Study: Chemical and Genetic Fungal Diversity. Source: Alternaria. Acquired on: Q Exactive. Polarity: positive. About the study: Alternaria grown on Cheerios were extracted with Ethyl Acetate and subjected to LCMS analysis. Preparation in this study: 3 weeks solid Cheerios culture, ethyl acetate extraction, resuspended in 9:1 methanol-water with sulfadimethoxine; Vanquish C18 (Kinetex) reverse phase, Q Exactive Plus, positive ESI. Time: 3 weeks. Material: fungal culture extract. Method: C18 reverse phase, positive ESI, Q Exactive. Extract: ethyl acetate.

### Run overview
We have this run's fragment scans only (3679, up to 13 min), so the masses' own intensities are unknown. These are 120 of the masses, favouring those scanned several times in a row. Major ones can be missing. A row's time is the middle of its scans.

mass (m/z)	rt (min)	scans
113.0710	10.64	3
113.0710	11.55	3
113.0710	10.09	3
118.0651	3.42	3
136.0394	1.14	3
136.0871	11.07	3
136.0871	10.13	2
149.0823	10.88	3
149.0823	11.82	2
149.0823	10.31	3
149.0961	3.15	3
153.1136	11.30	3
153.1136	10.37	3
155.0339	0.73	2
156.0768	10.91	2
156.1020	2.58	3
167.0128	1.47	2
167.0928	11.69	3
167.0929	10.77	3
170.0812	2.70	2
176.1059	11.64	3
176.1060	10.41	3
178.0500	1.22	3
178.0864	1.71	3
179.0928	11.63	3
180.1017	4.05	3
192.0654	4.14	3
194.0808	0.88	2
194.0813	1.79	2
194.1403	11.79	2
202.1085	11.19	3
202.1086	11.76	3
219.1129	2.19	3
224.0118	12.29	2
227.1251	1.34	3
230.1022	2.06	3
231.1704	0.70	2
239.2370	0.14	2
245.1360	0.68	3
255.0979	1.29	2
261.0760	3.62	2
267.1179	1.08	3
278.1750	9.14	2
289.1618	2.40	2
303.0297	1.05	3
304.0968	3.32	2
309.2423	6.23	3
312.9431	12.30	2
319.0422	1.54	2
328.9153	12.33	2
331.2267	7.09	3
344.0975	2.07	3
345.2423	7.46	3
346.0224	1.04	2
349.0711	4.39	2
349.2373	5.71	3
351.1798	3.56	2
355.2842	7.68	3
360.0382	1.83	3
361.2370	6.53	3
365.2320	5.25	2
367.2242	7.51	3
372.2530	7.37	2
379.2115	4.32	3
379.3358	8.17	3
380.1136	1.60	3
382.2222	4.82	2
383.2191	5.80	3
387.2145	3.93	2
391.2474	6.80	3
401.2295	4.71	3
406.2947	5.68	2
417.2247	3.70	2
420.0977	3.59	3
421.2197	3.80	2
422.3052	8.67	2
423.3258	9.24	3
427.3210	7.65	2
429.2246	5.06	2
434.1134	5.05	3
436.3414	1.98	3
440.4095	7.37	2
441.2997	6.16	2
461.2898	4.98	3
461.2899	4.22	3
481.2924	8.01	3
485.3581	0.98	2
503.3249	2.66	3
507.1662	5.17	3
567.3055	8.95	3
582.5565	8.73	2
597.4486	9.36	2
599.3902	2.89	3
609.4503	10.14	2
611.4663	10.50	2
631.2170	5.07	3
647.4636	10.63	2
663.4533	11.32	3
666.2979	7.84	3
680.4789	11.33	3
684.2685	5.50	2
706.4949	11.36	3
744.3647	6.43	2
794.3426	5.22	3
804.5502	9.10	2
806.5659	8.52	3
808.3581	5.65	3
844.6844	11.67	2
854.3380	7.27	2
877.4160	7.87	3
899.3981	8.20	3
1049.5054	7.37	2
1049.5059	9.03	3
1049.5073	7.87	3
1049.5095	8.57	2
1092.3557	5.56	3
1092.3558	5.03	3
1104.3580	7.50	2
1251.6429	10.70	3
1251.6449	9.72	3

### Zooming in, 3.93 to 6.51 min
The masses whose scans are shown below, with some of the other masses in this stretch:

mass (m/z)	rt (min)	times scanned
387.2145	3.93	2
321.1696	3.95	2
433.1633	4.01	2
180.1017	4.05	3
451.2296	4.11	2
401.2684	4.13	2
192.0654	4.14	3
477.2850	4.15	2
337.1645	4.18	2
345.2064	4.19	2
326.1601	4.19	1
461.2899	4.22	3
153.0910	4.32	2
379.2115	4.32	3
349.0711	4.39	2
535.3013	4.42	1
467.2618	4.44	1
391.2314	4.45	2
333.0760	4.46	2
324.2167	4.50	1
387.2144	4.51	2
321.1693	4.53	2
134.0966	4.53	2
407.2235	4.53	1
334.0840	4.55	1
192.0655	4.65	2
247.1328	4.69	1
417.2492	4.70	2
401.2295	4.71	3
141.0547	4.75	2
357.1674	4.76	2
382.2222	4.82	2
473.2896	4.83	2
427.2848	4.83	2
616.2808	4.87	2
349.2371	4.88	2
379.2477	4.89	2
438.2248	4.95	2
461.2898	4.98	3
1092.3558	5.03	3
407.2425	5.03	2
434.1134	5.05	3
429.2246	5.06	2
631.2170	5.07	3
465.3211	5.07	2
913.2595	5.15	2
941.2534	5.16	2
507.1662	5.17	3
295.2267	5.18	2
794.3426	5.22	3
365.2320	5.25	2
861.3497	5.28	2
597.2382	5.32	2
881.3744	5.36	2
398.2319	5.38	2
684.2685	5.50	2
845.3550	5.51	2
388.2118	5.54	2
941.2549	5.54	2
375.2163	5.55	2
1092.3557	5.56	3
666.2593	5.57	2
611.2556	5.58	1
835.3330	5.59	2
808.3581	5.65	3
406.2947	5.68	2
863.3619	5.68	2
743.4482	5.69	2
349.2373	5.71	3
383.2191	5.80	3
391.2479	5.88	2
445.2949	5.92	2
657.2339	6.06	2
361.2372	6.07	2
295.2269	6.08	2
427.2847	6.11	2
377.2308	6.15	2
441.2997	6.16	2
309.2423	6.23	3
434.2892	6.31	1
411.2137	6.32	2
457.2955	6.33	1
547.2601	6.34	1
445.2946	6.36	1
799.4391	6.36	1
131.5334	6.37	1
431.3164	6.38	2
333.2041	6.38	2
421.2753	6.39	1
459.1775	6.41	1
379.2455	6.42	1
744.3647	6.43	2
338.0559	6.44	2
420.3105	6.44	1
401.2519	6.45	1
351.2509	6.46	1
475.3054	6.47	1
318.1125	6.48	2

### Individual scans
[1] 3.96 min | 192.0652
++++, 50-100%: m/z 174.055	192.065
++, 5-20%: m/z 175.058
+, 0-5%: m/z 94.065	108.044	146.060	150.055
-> Composition C10H10NO3+; not identified further.
Annotated peaks:
192.065 precursor
174.055 C10H8NO2+ loss of H2O

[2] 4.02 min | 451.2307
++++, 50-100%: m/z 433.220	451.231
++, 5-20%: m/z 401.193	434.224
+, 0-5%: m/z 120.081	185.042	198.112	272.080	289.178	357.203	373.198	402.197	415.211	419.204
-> Ion C22H36NaO8+, likely [M+Na]+ of C22H36O8; structure open.
Annotated peaks:
451.231 precursor
433.220 C22H34NaO7+ loss of H2O
419.204 C21H32NaO7+ loss of CH4O

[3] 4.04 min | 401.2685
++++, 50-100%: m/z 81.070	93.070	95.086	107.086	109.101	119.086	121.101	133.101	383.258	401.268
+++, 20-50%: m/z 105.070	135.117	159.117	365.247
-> Composition C25H37O4+; not identified further.
Annotated peaks:
401.268 precursor
383.258 C25H35O3+ loss of H2O
365.247 C25H33O2+ loss of 2 H2O
159.117 C12H15+
135.117 C10H15+
133.101 C10H13+
121.101 C9H13+
119.086 C9H11+
109.101 C8H13+
107.086 C8H11+
105.070 C8H9+
95.086 C7H11+
93.070 C7H9+
81.070 C6H9+

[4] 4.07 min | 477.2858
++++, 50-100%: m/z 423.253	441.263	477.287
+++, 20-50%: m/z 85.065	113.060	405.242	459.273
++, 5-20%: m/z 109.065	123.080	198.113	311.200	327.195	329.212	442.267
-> Composition C27H41O7+; not identified further.
Annotated peaks:
477.287 precursor
459.273 C27H39O6+ loss of H2O
441.263 C27H37O5+ loss of 2 H2O
423.253 C27H35O4+ loss of 3 H2O
405.242 C27H33O3+
329.212 C21H29O3+ loss of C6H12O4
327.195 C21H27O3+ loss of C6H14O4
311.200 C21H27O2+ loss of C6H14O5
123.080 C8H11O+
113.060 C6H9O2+
109.065 C7H9O+
85.065 C5H9O+

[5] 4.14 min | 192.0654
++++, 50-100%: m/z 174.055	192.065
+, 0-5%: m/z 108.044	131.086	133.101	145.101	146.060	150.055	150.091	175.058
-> Composition C10H10NO3+; not identified further.
Annotated peaks:
192.065 precursor
174.055 C10H8NO2+ loss of H2O
150.055 C8H8NO2+ loss of C2H2O

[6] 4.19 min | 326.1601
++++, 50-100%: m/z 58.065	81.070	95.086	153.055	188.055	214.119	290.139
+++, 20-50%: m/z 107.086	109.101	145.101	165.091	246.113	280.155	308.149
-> Ion C16H24NO6+, likely [M+H]+ of C16H23NO6; structure open.
Annotated peaks:
308.149 C16H22NO5+ loss of H2O
290.139 C16H20NO4+ loss of 2 H2O
280.155 C15H22NO4+ loss of CH2O2
246.113 C14H16NO3+
188.055 C7H10NO5+ loss of C9H14O
165.091 C10H13O2+ loss of C6H11NO4
153.055 C8H9O3+ loss of C8H15NO3
145.101 C11H13+ loss of C5H11NO6
109.101 C8H13+
107.086 C8H11+
95.086 C7H11+
81.070 C6H9+
58.065 C3H8N+

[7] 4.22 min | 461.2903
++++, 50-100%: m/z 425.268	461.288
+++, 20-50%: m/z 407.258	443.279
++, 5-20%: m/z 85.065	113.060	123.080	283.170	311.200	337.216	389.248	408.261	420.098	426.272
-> Composition C27H41O6+; not identified further. Likely class: Steroids and steroid derivatives.
Annotated peaks:
461.288 precursor
443.279 C27H39O5+ loss of H2O
425.268 C27H37O4+ loss of 2 H2O
407.258 C27H35O3+ loss of 3 H2O
389.248 C27H33O2+
311.200 C21H27O2+ loss of C6H14O4
283.170 C19H23O2+ loss of C8H18O4
123.080 C8H11O+
113.060 C6H9O2+
85.065 C5H9O+

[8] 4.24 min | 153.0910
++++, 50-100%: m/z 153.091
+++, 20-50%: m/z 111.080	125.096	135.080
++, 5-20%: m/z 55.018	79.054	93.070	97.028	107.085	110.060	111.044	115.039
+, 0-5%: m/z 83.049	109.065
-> Composition C9H13O2+; not identified further.
Annotated peaks:
153.091 precursor
135.080 C9H11O+ loss of H2O
125.096 C8H13O+ loss of CO
111.080 C7H11O+ loss of C2H2O
111.044 C6H7O2+ loss of C3H6
109.065 C7H9O+ loss of C2H4O
107.085 C8H11+ loss of CH2O2
97.028 C5H5O2+ loss of C4H8
93.070 C7H9+ loss of C2H4O2
83.049 C5H7O+ loss of C4H6O
79.054 C6H7+ loss of C3H6O2
55.018 C3H3O+ loss of C6H10O

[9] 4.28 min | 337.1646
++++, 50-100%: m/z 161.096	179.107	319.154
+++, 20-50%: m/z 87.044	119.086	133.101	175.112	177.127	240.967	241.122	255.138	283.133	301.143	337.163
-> Ion C18H25O6+, likely [M+H]+ of C18H24O6; structure open.
Possible structures for C18H24O6 [M+H]+ (probability):
Dihydrotetrodecamycin, CC1OC(=O)C2=C1OC1C(O)C3(O)CCCCC3C(C)(C2=O)C1C (0.05)
CC(CCC(=O)O)C1=CCC2(C)OC3=C(CC12)C(=O)C(O)CC3O (in silico) (0.03)
something else (0.92)
Annotated peaks:
337.163 precursor
319.154 C18H23O5+ loss of H2O
301.143 C18H21O4+ loss of 2 H2O
283.133 C18H19O3+ loss of 3 H2O
255.138 C17H19O2+
241.122 C16H17O2+
179.107 C11H15O2+ loss of C7H10O4
177.127 C12H17O+ loss of C6H8O5
175.112 C12H15O+ loss of C6H10O5
161.096 C11H13O+ loss of C7H12O5
133.101 C10H13+
119.086 C9H11+
87.044 C4H7O2+

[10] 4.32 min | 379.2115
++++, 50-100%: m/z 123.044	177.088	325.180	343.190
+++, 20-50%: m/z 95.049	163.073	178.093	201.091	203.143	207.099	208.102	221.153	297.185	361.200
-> Ion C21H31O6+, likely [M+H]+ of C21H30O6; structure open.
Annotated peaks:
361.200 C21H29O5+ loss of H2O
343.190 C21H27O4+ loss of 2 H2O
325.180 C21H25O3+ loss of 3 H2O
297.185 C20H25O2+
221.153 C14H21O2+ loss of C7H10O4
203.143 C14H19O+ loss of C7H12O5
201.091 C13H13O2+ loss of C8H18O4
123.044 C7H7O2+
95.049 C6H7O+

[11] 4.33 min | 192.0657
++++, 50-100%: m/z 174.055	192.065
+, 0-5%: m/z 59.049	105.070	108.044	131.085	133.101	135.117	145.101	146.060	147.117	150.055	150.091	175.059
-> Composition C10H10NO3+; not identified further.
Annotated peaks:
192.065 precursor
174.055 C10H8NO2+ loss of H2O
150.055 C8H8NO2+ loss of C2H2O

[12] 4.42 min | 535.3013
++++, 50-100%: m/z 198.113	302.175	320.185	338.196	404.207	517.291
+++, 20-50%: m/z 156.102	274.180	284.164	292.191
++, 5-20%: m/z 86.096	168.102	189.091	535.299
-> Ion C28H43N2O8+; neutral C28H42N2O8, RDBE 9; structure open.
Annotated peaks:
535.299 precursor
517.291 C28H41N2O7+ loss of H2O
404.207 C22H30NO6+ loss of C6H13NO2
338.196 C18H28NO5+ loss of C10H15NO3
320.185 C18H26NO4+
302.175 C18H24NO3+
292.191 C17H26NO3+
284.164 C18H22NO2+
274.180 C17H24NO2+
198.113 C10H16NO3+
189.091 C12H13O2+
168.102 C9H14NO2+
156.102 C8H14NO2+
86.096 C5H12N+

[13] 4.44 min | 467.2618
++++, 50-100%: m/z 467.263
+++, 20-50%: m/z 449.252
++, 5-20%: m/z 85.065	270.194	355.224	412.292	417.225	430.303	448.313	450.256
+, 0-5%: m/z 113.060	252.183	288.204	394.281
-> Ion C23H40NaO8+, likely [M+Na]+ of C23H40O8; structure open.
Annotated peaks:
467.263 precursor
449.252 C23H38NaO7+ loss of H2O
113.060 C6H9O2+
85.065 C5H9O+

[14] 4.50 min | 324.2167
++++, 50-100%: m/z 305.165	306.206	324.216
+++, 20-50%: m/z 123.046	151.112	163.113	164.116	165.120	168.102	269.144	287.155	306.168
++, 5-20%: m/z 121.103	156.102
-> Composition C18H30NO4+; not identified further.

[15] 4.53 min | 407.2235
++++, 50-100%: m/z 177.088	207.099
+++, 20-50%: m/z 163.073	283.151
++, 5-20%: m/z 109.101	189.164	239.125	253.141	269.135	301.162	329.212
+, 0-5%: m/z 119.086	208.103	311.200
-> Ion C15H31N6O7+, likely [M+H]+ of C15H30N6O7; structure open.
Possible structures for C15H30N6O7 [M+H]+ (probability):
COCOCN(COC)c1nc(N(CO)COC)nc(N(COC)COC)n1 (0.49)
something else (0.51)
Annotated peaks:
301.162 C11H21N6O4+ loss of C4H10O3
207.099 C8H11N6O+
177.088 C7H9N6+
163.073 C6H7N6+
119.086 C9H11+
109.101 C8H13+

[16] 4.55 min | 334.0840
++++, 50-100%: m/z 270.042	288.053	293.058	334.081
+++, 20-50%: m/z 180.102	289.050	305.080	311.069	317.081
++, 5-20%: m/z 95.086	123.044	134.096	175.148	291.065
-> Small ions: 134.096 C9H12N+, 123.044 C7H7O2+, 95.086 C7H11+.

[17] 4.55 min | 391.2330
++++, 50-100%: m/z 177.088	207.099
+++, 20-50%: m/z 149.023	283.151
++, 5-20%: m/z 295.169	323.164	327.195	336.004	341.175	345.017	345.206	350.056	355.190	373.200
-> Not annotated.

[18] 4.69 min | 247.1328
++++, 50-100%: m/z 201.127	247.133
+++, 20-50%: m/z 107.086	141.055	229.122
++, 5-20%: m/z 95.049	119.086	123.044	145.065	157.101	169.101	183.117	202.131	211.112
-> Composition C15H19O3+; not identified further.
Annotated peaks:
247.133 precursor
229.122 C15H17O2+ loss of H2O
211.112 C15H15O+ loss of 2 H2O
201.127 C14H17O+ loss of CH2O2
183.117 C14H15+ loss of CH2O2 + H2O
169.101 C13H13+ loss of C2H6O3
157.101 C12H13+ loss of C3H6O3
145.065 C10H9O+ loss of C5H10O2
141.055 C7H9O3+ loss of C8H10
123.044 C7H7O2+ loss of C8H12O
119.086 C9H11+ loss of C6H8O3
107.086 C8H11+ loss of C7H8O3
95.049 C6H7O+ loss of C9H12O2

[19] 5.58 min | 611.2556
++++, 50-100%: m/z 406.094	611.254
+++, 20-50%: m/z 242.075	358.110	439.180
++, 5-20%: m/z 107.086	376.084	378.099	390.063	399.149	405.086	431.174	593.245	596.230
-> Formula only (level 4): ion C29H33F2N8O5+; adduct uncertain.
Annotated peaks:
611.254 precursor
596.230 C28H30F2N8O5+•
593.245 C29H31F2N8O4+ loss of H2O
390.063 C19H9FN5O4+
378.099 C19H13FN5O3+
376.084 C19H11FN5O3+
107.086 C8H11+

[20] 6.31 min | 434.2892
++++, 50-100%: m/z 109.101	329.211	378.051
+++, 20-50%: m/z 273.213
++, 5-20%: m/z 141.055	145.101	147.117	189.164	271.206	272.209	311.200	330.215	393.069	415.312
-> Ion C25H40NO5+, likely [M+NH4]+ of C25H36O5; structure open.
Annotated peaks:
329.211 C21H29O3+ loss of C4H11NO2
271.206 C19H27O+ loss of C6H13NO4
189.164 C14H21+
147.117 C11H15+
145.101 C11H13+
141.055 C7H9O3+
109.101 C8H13+

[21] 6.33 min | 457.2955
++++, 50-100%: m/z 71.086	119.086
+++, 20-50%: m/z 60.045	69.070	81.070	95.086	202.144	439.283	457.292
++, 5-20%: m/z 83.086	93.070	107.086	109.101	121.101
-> Small ions: 121.101 C9H13+, 119.086 C9H11+, 109.101 C8H13+, 107.086 C8H11+, 95.086 C7H11+, 93.070 C7H9+, 83.086 C6H11+, 81.070 C6H9+, 71.086 C5H11+, 69.070 C5H9+, 60.045 C2H6NO+.

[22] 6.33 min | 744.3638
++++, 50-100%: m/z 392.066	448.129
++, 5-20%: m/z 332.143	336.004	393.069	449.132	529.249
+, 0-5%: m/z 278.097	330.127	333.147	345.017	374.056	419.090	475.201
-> Tentative formulas, best first: C36H60NO11P2+ 0.09.

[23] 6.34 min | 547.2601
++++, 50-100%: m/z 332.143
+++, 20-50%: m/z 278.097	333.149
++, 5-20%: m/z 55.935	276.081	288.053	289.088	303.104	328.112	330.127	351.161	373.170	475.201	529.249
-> Tentative formulas, best first: C35H35N2O4+ 0.43.

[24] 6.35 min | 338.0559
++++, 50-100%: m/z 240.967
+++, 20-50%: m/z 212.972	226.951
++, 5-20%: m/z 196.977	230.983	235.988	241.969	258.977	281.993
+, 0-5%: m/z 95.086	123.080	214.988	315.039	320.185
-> Reads as inorganic or metal-containing ion.

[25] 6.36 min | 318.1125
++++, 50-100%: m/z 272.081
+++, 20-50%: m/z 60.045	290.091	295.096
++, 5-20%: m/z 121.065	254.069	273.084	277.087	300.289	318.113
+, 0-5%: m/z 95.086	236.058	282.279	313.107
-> Small ions: 121.065 C8H9O+, 60.045 C2H6NO+.

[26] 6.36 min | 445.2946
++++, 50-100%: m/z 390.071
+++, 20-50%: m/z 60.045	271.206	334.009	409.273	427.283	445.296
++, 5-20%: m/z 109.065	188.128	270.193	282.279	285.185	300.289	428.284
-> Ion C27H41O5+, likely [M+H]+ of C27H40O5; structure open.

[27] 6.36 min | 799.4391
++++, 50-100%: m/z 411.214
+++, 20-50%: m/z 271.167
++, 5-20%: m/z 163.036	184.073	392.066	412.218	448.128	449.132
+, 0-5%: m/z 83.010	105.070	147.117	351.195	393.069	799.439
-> Ion C46H64NaO10+, likely [2M+Na]+ of C23H32O5; structure open. This ion alone may not settle the call.
Annotated peaks:
799.439 precursor
411.214 C23H32NaO5+
271.167 C16H24NaO2+
163.036 C7H8NaO3+

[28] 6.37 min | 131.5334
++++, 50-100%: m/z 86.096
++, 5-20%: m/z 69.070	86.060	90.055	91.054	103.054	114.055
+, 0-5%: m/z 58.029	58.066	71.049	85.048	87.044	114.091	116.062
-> No annotation.

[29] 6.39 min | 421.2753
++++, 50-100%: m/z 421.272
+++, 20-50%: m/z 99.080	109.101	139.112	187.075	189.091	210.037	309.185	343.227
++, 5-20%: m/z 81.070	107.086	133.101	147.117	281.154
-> Best ion formula, uncertain: C28H37O3+. A better scan would help confirm this.
Annotated peaks:
421.272 precursor
343.227 C22H31O3+ loss of C6H6
309.185 C21H25O2+ loss of C7H12O
281.154 C19H21O2+ loss of C9H16O
189.091 C12H13O2+
187.075 C12H11O2+
147.117 C11H15+
139.112 C9H15O+
133.101 C10H13+
109.101 C8H13+
107.086 C8H11+
99.080 C6H11O+
81.070 C6H9+

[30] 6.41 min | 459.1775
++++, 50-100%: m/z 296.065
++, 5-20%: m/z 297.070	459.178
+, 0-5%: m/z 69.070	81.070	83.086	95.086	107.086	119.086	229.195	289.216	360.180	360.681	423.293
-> Ion C26H28NaO6+, likely [M+Na]+ of C26H28O6; structure open.
Annotated peaks:
459.178 precursor
296.065 C15H13NaO5+•

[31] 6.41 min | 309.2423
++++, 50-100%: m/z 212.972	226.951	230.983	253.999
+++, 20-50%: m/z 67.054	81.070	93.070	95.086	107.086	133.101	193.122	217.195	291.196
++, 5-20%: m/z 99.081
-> Composition C19H33O3+; not identified further. A better scan would help confirm this.
Annotated peaks:
217.195 C16H25+ loss of C3H8O3
193.122 C12H17O2+ loss of C7H16O
133.101 C10H13+ loss of C9H20O3
107.086 C8H11+
99.081 C6H11O+
95.086 C7H11+
93.070 C7H9+
81.070 C6H9+
67.054 C5H7+

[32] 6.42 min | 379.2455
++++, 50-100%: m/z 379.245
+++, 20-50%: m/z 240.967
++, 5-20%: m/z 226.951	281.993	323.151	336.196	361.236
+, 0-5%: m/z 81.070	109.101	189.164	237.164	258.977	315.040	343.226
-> Composition C20H36NaO5+; not identified further. A better scan would help confirm this.

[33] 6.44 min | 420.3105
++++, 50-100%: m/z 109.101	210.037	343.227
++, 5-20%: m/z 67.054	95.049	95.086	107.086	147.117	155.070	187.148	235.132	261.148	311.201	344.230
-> Ion C25H42NO4+, likely [M+NH4]+ of C25H38O4; structure open.
Annotated peaks:
343.227 C22H31O3+
261.148 C16H21O3+ loss of C9H21NO
187.148 C14H19+
155.070 C8H11O3+
147.117 C11H15+
109.101 C8H13+
107.086 C8H11+
95.086 C7H11+
95.049 C6H7O+
67.054 C5H7+

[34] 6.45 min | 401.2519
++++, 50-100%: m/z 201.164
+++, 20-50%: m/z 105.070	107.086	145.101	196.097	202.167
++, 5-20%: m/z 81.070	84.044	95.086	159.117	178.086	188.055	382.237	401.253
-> Composition C24H34NO4+; not identified further. The selected precursor is its M+1 isotope peak.

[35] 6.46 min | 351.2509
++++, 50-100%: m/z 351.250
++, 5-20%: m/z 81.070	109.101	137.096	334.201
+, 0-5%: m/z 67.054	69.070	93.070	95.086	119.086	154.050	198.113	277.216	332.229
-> Small ions: 137.096 C9H13O+, 119.086 C9H11+, 109.101 C8H13+, 95.086 C7H11+, 93.070 C7H9+, 81.070 C6H9+, 69.070 C5H9+, 67.054 C5H7+.

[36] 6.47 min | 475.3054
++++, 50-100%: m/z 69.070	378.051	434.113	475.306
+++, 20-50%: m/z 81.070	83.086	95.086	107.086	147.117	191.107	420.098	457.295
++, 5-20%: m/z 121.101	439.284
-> Best ion formula, uncertain: C28H43O6+.
Annotated peaks:
475.306 precursor
457.295 C28H41O5+ loss of H2O
439.284 C28H39O4+ loss of 2 H2O
191.107 C12H15O2+
147.117 C11H15+
121.101 C9H13+
107.086 C8H11+
95.086 C7H11+
83.086 C6H11+
81.070 C6H9+
69.070 C5H9+

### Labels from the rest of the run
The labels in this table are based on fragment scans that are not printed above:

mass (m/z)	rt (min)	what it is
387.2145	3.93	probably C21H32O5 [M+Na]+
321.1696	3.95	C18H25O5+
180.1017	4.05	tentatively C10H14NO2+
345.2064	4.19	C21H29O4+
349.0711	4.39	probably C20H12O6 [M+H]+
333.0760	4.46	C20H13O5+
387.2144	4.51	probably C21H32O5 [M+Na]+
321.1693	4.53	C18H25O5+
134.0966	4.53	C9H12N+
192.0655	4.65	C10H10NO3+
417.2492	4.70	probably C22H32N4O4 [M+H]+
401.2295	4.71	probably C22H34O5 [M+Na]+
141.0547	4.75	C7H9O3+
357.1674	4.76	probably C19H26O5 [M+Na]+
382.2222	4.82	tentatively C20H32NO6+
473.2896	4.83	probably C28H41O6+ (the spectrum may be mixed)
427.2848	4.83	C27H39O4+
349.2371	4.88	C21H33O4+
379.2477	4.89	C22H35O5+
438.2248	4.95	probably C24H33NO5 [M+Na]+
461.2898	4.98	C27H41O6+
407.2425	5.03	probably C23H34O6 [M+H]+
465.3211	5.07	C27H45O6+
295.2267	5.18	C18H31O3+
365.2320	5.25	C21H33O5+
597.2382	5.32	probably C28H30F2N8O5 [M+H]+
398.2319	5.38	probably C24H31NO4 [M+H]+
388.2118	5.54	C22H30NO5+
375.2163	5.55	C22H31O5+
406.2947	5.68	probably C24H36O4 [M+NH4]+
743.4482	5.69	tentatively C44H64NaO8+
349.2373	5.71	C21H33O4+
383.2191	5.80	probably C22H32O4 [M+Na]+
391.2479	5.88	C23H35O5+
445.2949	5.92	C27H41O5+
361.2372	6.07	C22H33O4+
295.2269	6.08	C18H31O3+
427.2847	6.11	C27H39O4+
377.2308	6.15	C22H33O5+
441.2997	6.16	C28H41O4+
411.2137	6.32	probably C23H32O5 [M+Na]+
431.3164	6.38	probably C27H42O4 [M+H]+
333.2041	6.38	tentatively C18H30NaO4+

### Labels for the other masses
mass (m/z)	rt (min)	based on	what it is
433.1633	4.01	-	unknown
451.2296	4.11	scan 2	probably C22H36O8 [M+Na]+
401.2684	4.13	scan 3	C25H37O4+
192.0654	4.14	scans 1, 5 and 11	C10H10NO3+
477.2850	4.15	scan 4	C27H41O7+
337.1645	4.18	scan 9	probably C18H24O6 [M+H]+
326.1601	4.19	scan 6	probably C16H23NO6 [M+H]+
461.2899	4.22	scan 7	C27H41O6+
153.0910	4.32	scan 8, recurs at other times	C9H13O2+ (perhaps background, or a peak's tail)
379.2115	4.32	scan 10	probably C21H30O6 [M+H]+
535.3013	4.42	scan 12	C28H43N2O8+
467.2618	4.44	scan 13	probably C23H40O8 [M+Na]+
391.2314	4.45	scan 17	unknown
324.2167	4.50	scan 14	probably C18H30NO4+
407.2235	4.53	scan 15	probably C15H30N6O7 [M+H]+
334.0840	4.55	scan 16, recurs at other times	unknown (perhaps background, or a peak's tail)
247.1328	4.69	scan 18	C15H19O3+
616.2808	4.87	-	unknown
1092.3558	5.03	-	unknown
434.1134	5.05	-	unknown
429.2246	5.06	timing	probably [M+Na]+ of the molecule that gives 407.2425 (C23H34O6)
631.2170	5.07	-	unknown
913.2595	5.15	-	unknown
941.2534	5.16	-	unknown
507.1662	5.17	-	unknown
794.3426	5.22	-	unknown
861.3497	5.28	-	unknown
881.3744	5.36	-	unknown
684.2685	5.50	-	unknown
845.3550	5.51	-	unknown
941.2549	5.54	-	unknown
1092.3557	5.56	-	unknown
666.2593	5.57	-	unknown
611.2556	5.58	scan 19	C29H33F2N8O5+
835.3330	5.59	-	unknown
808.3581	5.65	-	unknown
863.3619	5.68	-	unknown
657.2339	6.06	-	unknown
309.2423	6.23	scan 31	probably C19H33O3+
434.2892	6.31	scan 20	probably C25H36O5 [M+NH4]+
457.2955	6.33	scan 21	unknown
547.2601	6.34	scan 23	unknown
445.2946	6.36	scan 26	probably C27H40O5 [M+H]+
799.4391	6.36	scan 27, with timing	probably [2M+Na]+ of the molecule that gives 411.2137 (C23H32O5)
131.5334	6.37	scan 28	unknown
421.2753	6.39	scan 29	tentatively C28H37O3+
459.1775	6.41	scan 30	probably C26H28O6 [M+Na]+
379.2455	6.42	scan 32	probably C20H36NaO5+
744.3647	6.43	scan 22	unknown
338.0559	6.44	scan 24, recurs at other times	probably an inorganic or metal-containing ion (perhaps background, or a peak's tail)
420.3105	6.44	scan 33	probably C25H38O4 [M+NH4]+
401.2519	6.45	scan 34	perhaps an isotope peak of C24H34NO4+
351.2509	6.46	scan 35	unknown
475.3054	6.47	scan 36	tentatively C28H43O6+
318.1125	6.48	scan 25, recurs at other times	unknown (perhaps background, or a peak's tail)

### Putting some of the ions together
- At 5.03 min, 2 masses probably come from one molecule, C23H34O6: 407.2425 [M+H]+ and 429.2246 [M+Na]+.
- At 6.32 min, 2 masses probably come from one molecule, C23H32O5: 411.2137 [M+Na]+ and 799.4391 [2M+Na]+.